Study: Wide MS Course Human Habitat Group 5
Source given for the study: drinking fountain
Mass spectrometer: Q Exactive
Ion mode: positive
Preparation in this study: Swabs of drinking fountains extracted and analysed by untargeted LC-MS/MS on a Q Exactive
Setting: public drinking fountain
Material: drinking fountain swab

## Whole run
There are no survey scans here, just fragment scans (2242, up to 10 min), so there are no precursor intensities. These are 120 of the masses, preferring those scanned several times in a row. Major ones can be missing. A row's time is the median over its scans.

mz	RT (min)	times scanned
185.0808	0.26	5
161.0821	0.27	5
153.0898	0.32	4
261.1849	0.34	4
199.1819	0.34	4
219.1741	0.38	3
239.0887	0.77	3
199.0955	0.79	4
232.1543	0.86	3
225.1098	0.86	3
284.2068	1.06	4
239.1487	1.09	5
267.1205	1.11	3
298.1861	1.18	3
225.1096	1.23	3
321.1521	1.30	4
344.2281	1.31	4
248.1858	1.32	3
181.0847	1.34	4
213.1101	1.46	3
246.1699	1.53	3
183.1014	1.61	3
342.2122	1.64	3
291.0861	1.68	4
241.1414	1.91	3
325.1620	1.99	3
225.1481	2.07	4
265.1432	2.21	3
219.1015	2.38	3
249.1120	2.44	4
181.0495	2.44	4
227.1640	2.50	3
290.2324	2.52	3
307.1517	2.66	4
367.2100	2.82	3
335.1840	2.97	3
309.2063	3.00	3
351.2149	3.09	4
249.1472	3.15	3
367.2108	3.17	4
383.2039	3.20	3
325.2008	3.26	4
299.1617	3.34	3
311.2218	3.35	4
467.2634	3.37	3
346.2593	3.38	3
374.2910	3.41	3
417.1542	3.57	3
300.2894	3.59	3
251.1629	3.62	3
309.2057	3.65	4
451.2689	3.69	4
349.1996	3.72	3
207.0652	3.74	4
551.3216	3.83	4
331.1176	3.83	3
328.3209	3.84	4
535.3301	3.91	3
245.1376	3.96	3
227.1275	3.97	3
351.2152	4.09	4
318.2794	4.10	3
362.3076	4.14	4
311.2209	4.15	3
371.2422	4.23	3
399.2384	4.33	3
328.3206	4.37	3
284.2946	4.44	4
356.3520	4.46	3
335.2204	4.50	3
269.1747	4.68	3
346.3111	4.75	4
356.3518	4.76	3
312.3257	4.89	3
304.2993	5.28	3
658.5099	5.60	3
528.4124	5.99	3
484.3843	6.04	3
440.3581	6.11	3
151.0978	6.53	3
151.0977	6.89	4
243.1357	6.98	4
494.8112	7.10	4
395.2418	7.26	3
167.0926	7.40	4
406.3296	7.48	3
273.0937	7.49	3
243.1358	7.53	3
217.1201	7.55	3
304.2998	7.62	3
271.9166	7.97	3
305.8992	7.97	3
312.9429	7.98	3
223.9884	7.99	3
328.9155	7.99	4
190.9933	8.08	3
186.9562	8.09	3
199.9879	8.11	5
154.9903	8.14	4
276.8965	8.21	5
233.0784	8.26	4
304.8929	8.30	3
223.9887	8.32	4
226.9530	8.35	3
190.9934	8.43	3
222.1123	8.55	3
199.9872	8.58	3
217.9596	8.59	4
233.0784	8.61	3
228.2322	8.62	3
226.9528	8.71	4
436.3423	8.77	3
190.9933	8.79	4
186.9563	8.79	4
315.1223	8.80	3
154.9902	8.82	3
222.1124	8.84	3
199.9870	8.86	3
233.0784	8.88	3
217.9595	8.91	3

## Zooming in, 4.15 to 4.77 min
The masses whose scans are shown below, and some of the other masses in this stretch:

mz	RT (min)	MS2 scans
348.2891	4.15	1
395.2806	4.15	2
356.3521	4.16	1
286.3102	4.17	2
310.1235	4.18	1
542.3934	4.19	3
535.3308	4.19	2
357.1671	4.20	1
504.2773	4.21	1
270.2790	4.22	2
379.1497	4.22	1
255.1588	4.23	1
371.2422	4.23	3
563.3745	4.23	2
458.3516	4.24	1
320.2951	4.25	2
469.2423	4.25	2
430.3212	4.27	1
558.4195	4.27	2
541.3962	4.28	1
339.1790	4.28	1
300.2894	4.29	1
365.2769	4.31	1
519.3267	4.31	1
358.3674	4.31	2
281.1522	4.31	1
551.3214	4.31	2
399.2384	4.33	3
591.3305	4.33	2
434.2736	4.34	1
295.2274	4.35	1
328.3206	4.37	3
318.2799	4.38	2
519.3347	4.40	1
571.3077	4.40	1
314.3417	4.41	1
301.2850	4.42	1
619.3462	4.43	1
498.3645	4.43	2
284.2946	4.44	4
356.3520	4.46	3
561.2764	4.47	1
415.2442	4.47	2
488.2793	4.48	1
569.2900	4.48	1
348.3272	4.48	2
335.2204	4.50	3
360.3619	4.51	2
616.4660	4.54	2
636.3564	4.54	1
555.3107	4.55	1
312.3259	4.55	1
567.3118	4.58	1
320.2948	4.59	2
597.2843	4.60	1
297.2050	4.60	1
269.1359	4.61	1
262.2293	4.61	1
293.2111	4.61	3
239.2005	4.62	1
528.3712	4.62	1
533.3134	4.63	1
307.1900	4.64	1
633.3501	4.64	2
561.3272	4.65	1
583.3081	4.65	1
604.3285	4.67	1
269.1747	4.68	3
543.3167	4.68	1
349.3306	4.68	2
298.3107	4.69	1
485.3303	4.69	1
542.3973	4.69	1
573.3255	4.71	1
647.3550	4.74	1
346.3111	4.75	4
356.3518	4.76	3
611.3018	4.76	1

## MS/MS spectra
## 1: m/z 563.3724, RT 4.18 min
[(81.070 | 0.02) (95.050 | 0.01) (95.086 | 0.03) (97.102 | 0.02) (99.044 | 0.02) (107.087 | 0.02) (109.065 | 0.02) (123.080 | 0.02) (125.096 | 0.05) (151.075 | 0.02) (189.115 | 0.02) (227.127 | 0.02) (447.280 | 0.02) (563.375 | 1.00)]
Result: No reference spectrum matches. No formula scored well. Fragments with one fitting formula: 125.096 C8H13O+, 123.080 C8H11O+, 109.065 C7H9O+, 99.044 C5H7O2+, 97.102 C7H13+, 95.086 C7H11+, 95.050 C6H7O+, 81.070 C6H9+.

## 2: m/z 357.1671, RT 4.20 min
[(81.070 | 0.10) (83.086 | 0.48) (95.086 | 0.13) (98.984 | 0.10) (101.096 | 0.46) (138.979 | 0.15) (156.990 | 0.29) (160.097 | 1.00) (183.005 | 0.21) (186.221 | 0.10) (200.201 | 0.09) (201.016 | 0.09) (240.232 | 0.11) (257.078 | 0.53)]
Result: C14H30O8P+; most likely C14H29O8P as [M+H]+. No structure assigned. Estimated probability 0.80.
Peak assignments: 257.078 C8H18O7P+ | 201.016 C4H10O7P+ | 183.005 C4H8O6P+ | 156.990 C2H6O6P+ | 138.979 C2H4O5P+ | 101.096 C6H13O+ | 98.984 H4O4P+ | 95.086 C7H11+ | 83.086 C6H11+ | 81.070 C6H9+

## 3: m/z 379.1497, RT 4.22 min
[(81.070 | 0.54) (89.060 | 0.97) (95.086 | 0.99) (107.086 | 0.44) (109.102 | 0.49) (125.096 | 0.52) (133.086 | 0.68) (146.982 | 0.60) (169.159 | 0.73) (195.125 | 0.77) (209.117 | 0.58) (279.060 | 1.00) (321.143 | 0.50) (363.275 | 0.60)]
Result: Elutes with scan 2, and the two masses fit one molecule, C14H29O8P, as [M+H]+ there and [M+Na]+ here. Going by this scan only: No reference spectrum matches. No formula scored well. Fragments with one fitting formula: 169.159 C11H21O+, 133.086 C6H13O3+, 125.096 C8H13O+, 109.102 C8H13+, 107.086 C8H11+, 95.086 C7H11+, 89.060 C4H9O2+, 81.070 C6H9+.

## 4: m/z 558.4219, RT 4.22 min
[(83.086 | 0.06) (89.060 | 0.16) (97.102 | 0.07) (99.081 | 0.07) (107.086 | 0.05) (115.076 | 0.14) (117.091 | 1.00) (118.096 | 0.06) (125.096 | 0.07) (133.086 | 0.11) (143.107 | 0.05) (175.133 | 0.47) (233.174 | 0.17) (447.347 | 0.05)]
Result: Tentatively PPG (9), CC(O)COC(C)COC(C)COC(C)COC(C)COC(C)COC(C)COC(C)COC(C)CO or a related isomer (C27H56O10, [M+NH4]+). Estimated probability 0.59.
Peak assignments: 233.174 C12H25O4+ | 175.133 C9H19O3+ | 143.107 C8H15O2+ | 133.086 C6H13O3+ | 125.096 C8H13O+ | 117.091 C6H13O2+ | 115.076 C6H11O2+ | 107.086 C8H11+ | 99.081 C6H11O+ | 97.102 C7H13+ | 89.060 C4H9O2+ | 83.086 C6H11+
Structure candidates for C27H56O10 [M+NH4]+, most likely first: PPG (9), CC(O)COC(C)COC(C)COC(C)COC(C)COC(C)COC(C)COC(C)COC(C)CO 0.35 | not listed 0.65

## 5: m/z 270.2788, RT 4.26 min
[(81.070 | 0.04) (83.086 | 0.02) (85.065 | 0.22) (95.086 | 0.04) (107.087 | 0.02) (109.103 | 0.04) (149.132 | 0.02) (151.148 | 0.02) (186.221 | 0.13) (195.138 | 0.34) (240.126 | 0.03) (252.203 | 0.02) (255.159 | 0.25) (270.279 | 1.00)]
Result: Ion formula probably C17H36NO+.

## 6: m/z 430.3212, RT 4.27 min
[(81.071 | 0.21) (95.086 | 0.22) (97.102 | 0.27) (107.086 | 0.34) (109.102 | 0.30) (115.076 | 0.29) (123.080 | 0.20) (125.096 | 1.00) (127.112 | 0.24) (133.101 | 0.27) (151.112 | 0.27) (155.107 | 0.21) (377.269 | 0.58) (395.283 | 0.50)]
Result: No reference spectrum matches. No formula scored well. Fragments with one fitting formula: 155.107 C9H15O2+, 151.112 C10H15O+, 133.101 C10H13+, 127.112 C8H15O+, 125.096 C8H13O+, 123.080 C8H11O+, 115.076 C6H11O2+, 109.102 C8H13+, 107.086 C8H11+, 97.102 C7H13+, 95.086 C7H11+, 81.071 C6H9+.

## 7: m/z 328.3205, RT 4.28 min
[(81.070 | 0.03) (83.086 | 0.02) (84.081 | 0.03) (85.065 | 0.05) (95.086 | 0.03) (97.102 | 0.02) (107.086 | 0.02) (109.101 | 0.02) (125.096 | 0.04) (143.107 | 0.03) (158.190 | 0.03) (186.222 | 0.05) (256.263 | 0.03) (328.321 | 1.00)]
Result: Ion formula probably C20H42NO2+. Estimated probability 0.79.
Peak assignments: 328.321 C20H42NO2+ precursor | 256.263 C16H34NO+ | 186.222 C12H28N+ | 158.190 C10H24N+ | 143.107 C8H15O2+ | 125.096 C8H13O+ | 109.101 C8H13+ | 107.086 C8H11+ | 97.102 C7H13+ | 95.086 C7H11+ | 85.065 C5H9O+ | 84.081 C5H10N+ | 83.086 C6H11+ | 81.070 C6H9+

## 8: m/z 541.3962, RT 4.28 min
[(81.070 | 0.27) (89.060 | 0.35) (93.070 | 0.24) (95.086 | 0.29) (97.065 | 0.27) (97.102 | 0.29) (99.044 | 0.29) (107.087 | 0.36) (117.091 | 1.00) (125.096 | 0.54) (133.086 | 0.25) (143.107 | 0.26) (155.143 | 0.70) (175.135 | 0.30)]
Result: [M+H]+ of C27H56O10; best candidate, uncertain: PPG (9), CC(O)COC(C)COC(C)COC(C)COC(C)COC(C)COC(C)COC(C)COC(C)CO. A better scan would help confirm this. Estimated probability 0.53.
Peak assignments: 155.143 C10H19O+ | 143.107 C8H15O2+ | 133.086 C6H13O3+ | 125.096 C8H13O+ | 117.091 C6H13O2+ | 99.044 C5H7O2+ | 97.102 C7H13+ | 97.065 C6H9O+ | 95.086 C7H11+ | 93.070 C7H9+ | 89.060 C4H9O2+ | 81.070 C6H9+
Structure candidates for C27H56O10 [M+H]+, most likely first: PPG (9), CC(O)COC(C)COC(C)COC(C)COC(C)COC(C)COC(C)COC(C)COC(C)CO 0.53 | not listed 0.47

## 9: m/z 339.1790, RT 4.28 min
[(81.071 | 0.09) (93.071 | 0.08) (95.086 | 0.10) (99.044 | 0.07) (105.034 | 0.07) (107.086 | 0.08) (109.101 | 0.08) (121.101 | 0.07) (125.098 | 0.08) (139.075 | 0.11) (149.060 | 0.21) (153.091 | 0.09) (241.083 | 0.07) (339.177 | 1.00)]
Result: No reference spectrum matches. Tentative formulas, best first: C18H27O6+ 0.23. Fragments with one fitting formula: 121.101 C9H13+, 109.101 C8H13+, 107.086 C8H11+, 99.044 C5H7O2+, 95.086 C7H11+, 81.071 C6H9+.

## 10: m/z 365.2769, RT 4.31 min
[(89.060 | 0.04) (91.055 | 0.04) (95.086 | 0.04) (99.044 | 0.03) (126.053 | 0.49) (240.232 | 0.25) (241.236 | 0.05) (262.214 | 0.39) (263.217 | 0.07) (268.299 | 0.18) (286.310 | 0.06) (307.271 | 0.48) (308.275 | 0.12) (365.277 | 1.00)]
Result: Likely Lauramidopropyl betaine, CCCCCCCCCCCC(=O)NCCC[N+](C)(C)CC(=O)[O-] or a close isomer (C19H38N2O3, [M+Na]+). Estimated probability 0.82.
Peak assignments: 365.277 C19H38N2NaO3+ precursor | 307.271 C17H36N2NaO+ | 268.299 C18H38N+ | 262.214 C15H29NNaO+ | 240.232 C15H30NO+ | 126.053 C4H9NNaO2+ | 99.044 C5H7O2+ | 95.086 C7H11+ | 91.055 C7H7+

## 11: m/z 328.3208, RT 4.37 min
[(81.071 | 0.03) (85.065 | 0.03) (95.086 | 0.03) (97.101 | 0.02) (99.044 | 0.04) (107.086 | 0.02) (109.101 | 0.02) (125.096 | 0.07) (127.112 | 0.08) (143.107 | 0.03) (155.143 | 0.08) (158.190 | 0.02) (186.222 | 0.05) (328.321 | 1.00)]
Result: The ion is C20H42NO2+. Estimated probability 0.99.
Peak assignments: 328.321 C20H42NO2+ precursor | 186.222 C12H28N+ | 158.190 C10H24N+ | 155.143 C10H19O+ | 143.107 C8H15O2+ | 127.112 C8H15O+ | 125.096 C8H13O+ | 109.101 C8H13+ | 107.086 C8H11+ | 99.044 C5H7O2+ | 97.101 C7H13+ | 95.086 C7H11+ | 85.065 C5H9O+

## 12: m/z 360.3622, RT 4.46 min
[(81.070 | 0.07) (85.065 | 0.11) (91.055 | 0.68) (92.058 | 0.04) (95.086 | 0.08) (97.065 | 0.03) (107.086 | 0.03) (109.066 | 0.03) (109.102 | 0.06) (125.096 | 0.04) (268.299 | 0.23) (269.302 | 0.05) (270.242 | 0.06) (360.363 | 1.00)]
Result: The ion is C25H46N+. Estimated probability 1.00. Likely class: Benzene and substituted derivatives.
Peak assignments: 360.363 C25H46N+ precursor | 268.299 C18H38N+ | 109.102 C8H13+ | 107.086 C8H11+ | 95.086 C7H11+ | 91.055 C7H7+ | 81.070 C6H9+

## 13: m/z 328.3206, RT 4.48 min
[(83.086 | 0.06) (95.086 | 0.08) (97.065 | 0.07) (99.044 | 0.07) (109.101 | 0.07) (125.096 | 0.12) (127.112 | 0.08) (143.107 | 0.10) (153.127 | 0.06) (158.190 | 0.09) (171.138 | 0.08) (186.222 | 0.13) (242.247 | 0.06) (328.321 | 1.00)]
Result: The ion is C20H42NO2+. Estimated probability 0.99.
Peak assignments: 328.321 C20H42NO2+ precursor | 242.247 C15H32NO+ | 186.222 C12H28N+ | 171.138 C10H19O2+ | 158.190 C10H24N+ | 153.127 C10H17O+ | 143.107 C8H15O2+ | 127.112 C8H15O+ | 125.096 C8H13O+ | 109.101 C8H13+ | 99.044 C5H7O2+ | 97.065 C6H9O+ | 95.086 C7H11+ | 83.086 C6H11+

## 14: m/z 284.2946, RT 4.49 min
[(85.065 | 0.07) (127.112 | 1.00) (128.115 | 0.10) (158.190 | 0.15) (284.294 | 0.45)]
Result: The ion is C18H38NO+. Estimated probability 0.99.
Peak assignments: 284.294 C18H38NO+ precursor | 158.190 C10H24N+ | 127.112 C8H15O+ | 85.065 C5H9O+

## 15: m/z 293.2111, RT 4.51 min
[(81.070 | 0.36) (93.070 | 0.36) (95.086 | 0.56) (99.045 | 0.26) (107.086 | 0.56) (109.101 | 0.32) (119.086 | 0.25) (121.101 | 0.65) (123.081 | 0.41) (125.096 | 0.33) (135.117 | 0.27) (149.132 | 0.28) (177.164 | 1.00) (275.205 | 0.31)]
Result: The ion is C18H29O3+. Estimated probability 1.00.
Peak assignments: 177.164 C13H21+ | 149.132 C11H17+ | 135.117 C10H15+ | 125.096 C8H13O+ | 123.081 C8H11O+ | 121.101 C9H13+ | 119.086 C9H11+ | 109.101 C8H13+ | 107.086 C8H11+ | 99.045 C5H7O2+ | 95.086 C7H11+ | 93.070 C7H9+ | 81.070 C6H9+

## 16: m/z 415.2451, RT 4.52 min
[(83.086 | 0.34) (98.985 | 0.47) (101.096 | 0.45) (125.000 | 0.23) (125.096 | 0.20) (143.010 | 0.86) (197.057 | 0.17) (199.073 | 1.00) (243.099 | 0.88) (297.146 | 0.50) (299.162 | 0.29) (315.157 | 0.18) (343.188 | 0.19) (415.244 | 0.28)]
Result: C18H39O8P, [M+H]+: CCCCOCCOP(=O)(OCCOCCCC)OCCOCCC(C)O or an isomer (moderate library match).
Peak assignments: 415.244 C18H40O8P+ precursor | 343.188 C14H32O7P+ | 315.157 C12H28O7P+ | 299.162 C12H28O6P+ | 297.146 C12H26O6P+ | 243.099 C8H20O6P+ | 199.073 C6H16O5P+ | 197.057 C6H14O5P+ | 143.010 C2H8O5P+ | 125.000 C2H6O4P+ | 101.096 C6H13O+ | 98.985 H4O4P+ | 83.086 C6H11+

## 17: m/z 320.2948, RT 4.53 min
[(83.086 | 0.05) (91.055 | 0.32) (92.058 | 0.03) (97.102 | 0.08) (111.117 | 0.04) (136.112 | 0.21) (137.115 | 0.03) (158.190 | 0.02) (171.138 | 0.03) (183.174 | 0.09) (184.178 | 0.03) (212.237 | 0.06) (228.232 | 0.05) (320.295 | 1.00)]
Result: The ion is C21H38NO+. Estimated probability 1.00. Likely class: Benzene and substituted derivatives.
Peak assignments: 320.295 C21H38NO+ precursor | 228.232 C14H30NO+ | 212.237 C14H30N+ | 183.174 C12H23O+ | 158.190 C10H24N+ | 136.112 C9H14N+ | 111.117 C8H15+ | 97.102 C7H13+ | 91.055 C7H7+ | 83.086 C6H11+

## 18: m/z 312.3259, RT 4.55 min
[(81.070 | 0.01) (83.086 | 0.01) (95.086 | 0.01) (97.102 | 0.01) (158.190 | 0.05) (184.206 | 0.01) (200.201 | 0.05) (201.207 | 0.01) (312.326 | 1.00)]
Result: The ion is C20H42NO+. Estimated probability 0.99.
Peak assignments: 312.326 C20H42NO+ precursor | 200.201 C12H26NO+ | 184.206 C12H26N+ | 158.190 C10H24N+ | 97.102 C7H13+ | 95.086 C7H11+ | 83.086 C6H11+ | 81.070 C6H9+

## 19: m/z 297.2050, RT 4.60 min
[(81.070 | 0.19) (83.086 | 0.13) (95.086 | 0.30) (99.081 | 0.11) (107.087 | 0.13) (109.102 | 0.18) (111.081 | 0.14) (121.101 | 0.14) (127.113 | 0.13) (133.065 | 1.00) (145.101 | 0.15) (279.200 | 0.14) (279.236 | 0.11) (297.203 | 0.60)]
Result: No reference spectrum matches. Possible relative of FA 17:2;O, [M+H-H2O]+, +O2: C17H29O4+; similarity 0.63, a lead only. Tentative formulas, best first: C17H29O4+ 0.47. Fragments with one fitting formula: 121.101 C9H13+, 111.081 C7H11O+, 109.102 C8H13+, 99.081 C6H11O+, 95.086 C7H11+, 83.086 C6H11+, 81.070 C6H9+.

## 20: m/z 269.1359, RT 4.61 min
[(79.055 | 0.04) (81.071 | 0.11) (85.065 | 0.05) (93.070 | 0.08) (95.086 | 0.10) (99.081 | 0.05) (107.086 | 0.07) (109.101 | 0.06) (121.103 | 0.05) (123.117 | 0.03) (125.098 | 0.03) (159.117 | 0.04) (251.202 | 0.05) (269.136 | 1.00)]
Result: Ion formula probably C12H22NaO5+.

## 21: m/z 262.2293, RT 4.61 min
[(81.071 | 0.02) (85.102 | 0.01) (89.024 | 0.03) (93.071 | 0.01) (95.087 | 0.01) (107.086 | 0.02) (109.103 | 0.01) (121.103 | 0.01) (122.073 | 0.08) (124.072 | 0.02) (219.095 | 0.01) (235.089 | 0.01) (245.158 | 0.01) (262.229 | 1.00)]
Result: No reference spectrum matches. No formula scored well. Fragments with one fitting formula: 107.086 C8H11+, 81.071 C6H9+.

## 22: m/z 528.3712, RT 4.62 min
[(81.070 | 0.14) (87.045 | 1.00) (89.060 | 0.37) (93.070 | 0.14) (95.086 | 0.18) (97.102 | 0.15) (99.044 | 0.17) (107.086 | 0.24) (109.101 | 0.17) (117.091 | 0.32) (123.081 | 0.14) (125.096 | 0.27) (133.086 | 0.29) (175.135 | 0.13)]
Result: Ion formula probably C25H54NO10+. A better scan would help confirm this. Estimated probability 0.57.
Peak assignments: 175.135 C12H17N+• | 133.086 C6H13O3+ | 125.096 C8H13O+ | 123.081 C8H11O+ | 117.091 C6H13O2+ | 109.101 C8H13+ | 107.086 C8H11+ | 99.044 C5H7O2+ | 97.102 C7H13+ | 95.086 C7H11+ | 93.070 C7H9+ | 89.060 C4H9O2+ | 87.045 C4H7O2+ | 81.070 C6H9+

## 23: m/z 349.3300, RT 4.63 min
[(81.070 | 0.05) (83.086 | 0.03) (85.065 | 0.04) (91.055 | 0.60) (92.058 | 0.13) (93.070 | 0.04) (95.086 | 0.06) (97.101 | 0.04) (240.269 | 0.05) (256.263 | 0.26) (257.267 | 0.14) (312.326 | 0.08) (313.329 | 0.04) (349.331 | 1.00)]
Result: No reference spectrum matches. No formula scored well. Fragments with one fitting formula: 97.101 C7H13+, 95.086 C7H11+, 93.070 C7H9+, 91.055 C7H7+, 85.065 C5H9O+, 83.086 C6H11+, 81.070 C6H9+.

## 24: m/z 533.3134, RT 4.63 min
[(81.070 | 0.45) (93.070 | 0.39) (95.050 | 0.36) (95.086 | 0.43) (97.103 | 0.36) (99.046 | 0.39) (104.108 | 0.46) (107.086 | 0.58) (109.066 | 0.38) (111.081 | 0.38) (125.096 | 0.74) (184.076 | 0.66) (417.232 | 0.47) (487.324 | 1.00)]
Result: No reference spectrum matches. No formula scored well. Fragments with one fitting formula: 125.096 C8H13O+, 111.081 C7H11O+, 107.086 C8H11+, 95.086 C7H11+, 95.050 C6H7O+, 93.070 C7H9+, 81.070 C6H9+.

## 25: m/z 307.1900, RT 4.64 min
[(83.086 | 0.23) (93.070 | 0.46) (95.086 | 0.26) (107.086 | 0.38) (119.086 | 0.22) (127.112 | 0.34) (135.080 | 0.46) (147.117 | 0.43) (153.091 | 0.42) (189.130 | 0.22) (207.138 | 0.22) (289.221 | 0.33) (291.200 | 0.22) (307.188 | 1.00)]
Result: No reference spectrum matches. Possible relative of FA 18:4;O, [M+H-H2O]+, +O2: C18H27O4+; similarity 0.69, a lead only. Tentative formulas, best first: C18H27O4+ 0.64. Under C18H27O4+: fragment formulas: 207.138 C13H19O2+, 153.091 C9H13O2+, 147.117 C11H15+, 135.080 C9H11O+, 127.112 C8H15O+, 119.086 C9H11+, 107.086 C8H11+, 95.086 C7H11+, 93.070 C7H9+, 83.086 C6H11+.

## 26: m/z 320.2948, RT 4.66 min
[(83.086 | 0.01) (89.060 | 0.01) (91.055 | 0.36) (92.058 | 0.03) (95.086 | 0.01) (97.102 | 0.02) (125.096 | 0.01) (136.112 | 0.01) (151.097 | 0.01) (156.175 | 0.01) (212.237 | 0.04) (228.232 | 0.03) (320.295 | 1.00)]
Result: C21H38NO+; most likely C21H38NO as [M]+. No structure assigned. Estimated probability 0.89. Likely class: Benzene and substituted derivatives.
Peak assignments: 320.295 C21H38NO+ precursor | 228.232 C14H30NO+ | 212.237 C14H30N+ | 97.102 C7H13+ | 91.055 C7H7+

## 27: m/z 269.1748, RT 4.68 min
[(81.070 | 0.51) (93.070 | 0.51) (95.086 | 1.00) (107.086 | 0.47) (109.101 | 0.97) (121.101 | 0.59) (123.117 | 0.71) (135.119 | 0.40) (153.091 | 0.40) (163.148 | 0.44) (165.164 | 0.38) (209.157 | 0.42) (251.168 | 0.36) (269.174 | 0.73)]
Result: The ion is C15H25O4+. Estimated probability 1.00.
Peak assignments: 269.174 C15H25O4+ precursor | 165.164 C12H21+ | 163.148 C12H19+ | 153.091 C9H13O2+ | 123.117 C9H15+ | 121.101 C9H13+ | 109.101 C8H13+ | 107.086 C8H11+ | 95.086 C7H11+ | 93.070 C7H9+ | 81.070 C6H9+

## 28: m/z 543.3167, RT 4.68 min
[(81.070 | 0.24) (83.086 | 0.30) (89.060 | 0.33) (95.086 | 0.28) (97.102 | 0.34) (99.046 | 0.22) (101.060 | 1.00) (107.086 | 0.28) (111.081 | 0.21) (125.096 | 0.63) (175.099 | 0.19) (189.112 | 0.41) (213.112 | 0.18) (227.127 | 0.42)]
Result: Ion formula probably C28H47O10+. Estimated probability 0.88.
Peak assignments: 227.127 C12H19O4+ | 213.112 C11H17O4+ | 189.112 C9H17O4+ | 125.096 C8H13O+ | 111.081 C7H11O+ | 107.086 C8H11+ | 101.060 C5H9O2+ | 97.102 C7H13+ | 95.086 C7H11+ | 89.060 C4H9O2+ | 83.086 C6H11+ | 81.070 C6H9+

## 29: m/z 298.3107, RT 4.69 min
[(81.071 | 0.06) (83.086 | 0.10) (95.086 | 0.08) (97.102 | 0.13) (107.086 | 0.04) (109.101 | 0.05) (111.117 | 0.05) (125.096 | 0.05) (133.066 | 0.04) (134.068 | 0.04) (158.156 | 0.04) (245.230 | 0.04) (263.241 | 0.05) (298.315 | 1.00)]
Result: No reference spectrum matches. Tentative formulas, best first: C19H40NO+ 0.61. If right, neutral C19H39NO, [M+H]+. Under C19H40NO+: peaks explained: 125.096 C8H13O+, 111.117 C8H15+, 109.101 C8H13+, 107.086 C8H11+, 97.102 C7H13+, 95.086 C7H11+, 83.086 C6H11+.

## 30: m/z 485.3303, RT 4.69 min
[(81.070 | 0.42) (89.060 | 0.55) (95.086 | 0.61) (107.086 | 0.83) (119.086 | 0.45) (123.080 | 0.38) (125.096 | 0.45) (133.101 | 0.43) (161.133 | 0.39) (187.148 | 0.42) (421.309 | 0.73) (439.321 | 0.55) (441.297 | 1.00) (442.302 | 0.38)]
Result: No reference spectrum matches. No formula scored well. Fragments with one fitting formula: 161.133 C12H17+, 133.101 C10H13+, 125.096 C8H13O+, 123.080 C8H11O+, 119.086 C9H11+, 107.086 C8H11+, 95.086 C7H11+, 89.060 C4H9O2+, 81.070 C6H9+.

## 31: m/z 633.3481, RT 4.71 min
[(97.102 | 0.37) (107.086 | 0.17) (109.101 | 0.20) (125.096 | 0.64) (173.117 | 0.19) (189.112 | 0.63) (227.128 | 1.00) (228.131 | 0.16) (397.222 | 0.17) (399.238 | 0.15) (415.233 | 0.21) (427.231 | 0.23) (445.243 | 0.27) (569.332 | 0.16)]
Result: Ion formula probably C31H53O13+. Another ion of the same compound would help confirm this. Estimated probability 0.86.
Peak assignments: 569.332 C30H49O10+ | 445.243 C22H37O9+ | 427.231 C22H35O8+ | 415.233 C21H35O8+ | 399.238 C21H35O7+ | 397.222 C21H33O7+ | 227.128 C12H19O4+ | 189.112 C9H17O4+ | 173.117 C9H17O3+ | 125.096 C8H13O+ | 109.101 C8H13+ | 107.086 C8H11+ | 97.102 C7H13+

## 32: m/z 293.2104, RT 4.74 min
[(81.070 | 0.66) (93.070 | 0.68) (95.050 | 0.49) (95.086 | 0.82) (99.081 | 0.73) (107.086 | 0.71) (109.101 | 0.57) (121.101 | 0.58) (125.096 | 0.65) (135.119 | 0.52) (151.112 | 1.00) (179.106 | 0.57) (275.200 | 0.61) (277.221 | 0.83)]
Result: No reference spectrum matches. No formula scored well. Neutral losses: H2O to 275.200. Fragments with one fitting formula: 151.112 C10H15O+, 125.096 C8H13O+, 121.101 C9H13+, 109.101 C8H13+, 107.086 C8H11+, 99.081 C6H11O+, 95.086 C7H11+, 95.050 C6H7O+, 93.070 C7H9+, 81.070 C6H9+.

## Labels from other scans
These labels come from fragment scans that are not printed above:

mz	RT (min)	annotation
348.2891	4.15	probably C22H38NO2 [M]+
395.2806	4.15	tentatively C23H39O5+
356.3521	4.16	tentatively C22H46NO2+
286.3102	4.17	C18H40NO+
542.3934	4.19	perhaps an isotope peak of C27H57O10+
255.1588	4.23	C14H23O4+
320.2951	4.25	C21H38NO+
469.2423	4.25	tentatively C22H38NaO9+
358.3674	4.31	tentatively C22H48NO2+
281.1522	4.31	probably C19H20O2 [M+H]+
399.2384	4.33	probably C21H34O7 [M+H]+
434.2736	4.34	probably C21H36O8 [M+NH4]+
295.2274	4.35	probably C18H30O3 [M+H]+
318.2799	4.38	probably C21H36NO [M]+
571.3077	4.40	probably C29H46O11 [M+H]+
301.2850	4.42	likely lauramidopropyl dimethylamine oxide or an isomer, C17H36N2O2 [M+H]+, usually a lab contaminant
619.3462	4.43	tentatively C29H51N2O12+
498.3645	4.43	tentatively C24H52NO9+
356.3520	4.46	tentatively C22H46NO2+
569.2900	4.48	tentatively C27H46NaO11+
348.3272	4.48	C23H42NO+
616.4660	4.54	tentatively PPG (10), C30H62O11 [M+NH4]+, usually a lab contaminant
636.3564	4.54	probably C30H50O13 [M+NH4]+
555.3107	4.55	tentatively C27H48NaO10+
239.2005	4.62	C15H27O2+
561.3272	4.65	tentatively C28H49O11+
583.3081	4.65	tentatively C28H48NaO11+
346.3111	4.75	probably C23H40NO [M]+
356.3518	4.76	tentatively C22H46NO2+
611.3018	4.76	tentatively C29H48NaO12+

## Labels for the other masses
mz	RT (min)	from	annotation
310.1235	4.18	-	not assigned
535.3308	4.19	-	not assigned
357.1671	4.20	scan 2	probably C14H29O8P [M+H]+
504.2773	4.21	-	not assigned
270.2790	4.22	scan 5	tentatively C17H36NO+
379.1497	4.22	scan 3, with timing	probably [M+Na]+ of the molecule that gives 357.1671 (C14H29O8P)
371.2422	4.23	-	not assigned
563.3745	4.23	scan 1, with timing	probably [M+Na]+ of the molecule that gives 558.4195 (tentatively PPG (9) or an isomer), usually a lab contaminant
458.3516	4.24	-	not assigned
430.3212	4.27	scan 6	not assigned
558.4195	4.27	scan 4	tentatively PPG (9) or an isomer, C27H56O10 [M+NH4]+, usually a lab contaminant
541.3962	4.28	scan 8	tentatively PPG (9), C27H56O10 [M+H]+, usually a lab contaminant
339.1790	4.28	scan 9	not assigned
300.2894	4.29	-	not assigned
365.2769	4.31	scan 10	likely Lauramidopropyl betaine or an isomer, C19H38N2O3 [M+Na]+, usually a lab contaminant
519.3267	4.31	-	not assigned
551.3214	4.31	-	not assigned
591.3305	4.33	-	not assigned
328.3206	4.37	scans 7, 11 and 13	tentatively C20H42NO2+
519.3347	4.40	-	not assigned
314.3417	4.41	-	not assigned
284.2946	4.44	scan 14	C18H38NO+
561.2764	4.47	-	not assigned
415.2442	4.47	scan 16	tentatively CCCCOCCOP(=O)(OCCOCCCC)OCCOCCC(C)O or an isomer, C18H39O8P [M+H]+, usually a lab contaminant
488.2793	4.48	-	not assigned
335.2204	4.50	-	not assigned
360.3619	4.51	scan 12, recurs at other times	C25H46N+ (perhaps background, or a peak's tail)
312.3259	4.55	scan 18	C20H42NO+
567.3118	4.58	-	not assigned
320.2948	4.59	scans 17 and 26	probably C21H38NO [M]+
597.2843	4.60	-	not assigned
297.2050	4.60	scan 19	not assigned
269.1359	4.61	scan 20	tentatively C12H22NaO5+
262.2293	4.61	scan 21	not assigned
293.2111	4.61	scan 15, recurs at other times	C18H29O3+ (perhaps background, or a peak's tail)
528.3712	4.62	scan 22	tentatively C25H54NO10+
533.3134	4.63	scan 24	not assigned
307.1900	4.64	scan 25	not assigned
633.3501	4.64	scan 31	tentatively C31H53O13+
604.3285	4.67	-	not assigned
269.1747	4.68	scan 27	C15H25O4+
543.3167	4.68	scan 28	tentatively C28H47O10+
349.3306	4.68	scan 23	not assigned
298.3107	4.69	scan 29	not assigned
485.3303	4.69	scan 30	not assigned
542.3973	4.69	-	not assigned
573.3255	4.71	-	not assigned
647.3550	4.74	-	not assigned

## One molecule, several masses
- At 4.20 min, 2 masses probably come from one molecule, C14H29O8P: 357.1671 [M+H]+ and 379.1497 [M+Na]+.
- At 4.27 min, 2 masses probably come from one molecule, tentatively PPG (9) or an isomer (C27H56O10), usually a lab contaminant: 558.4195 [M+NH4]+ and 563.3745 [M+Na]+.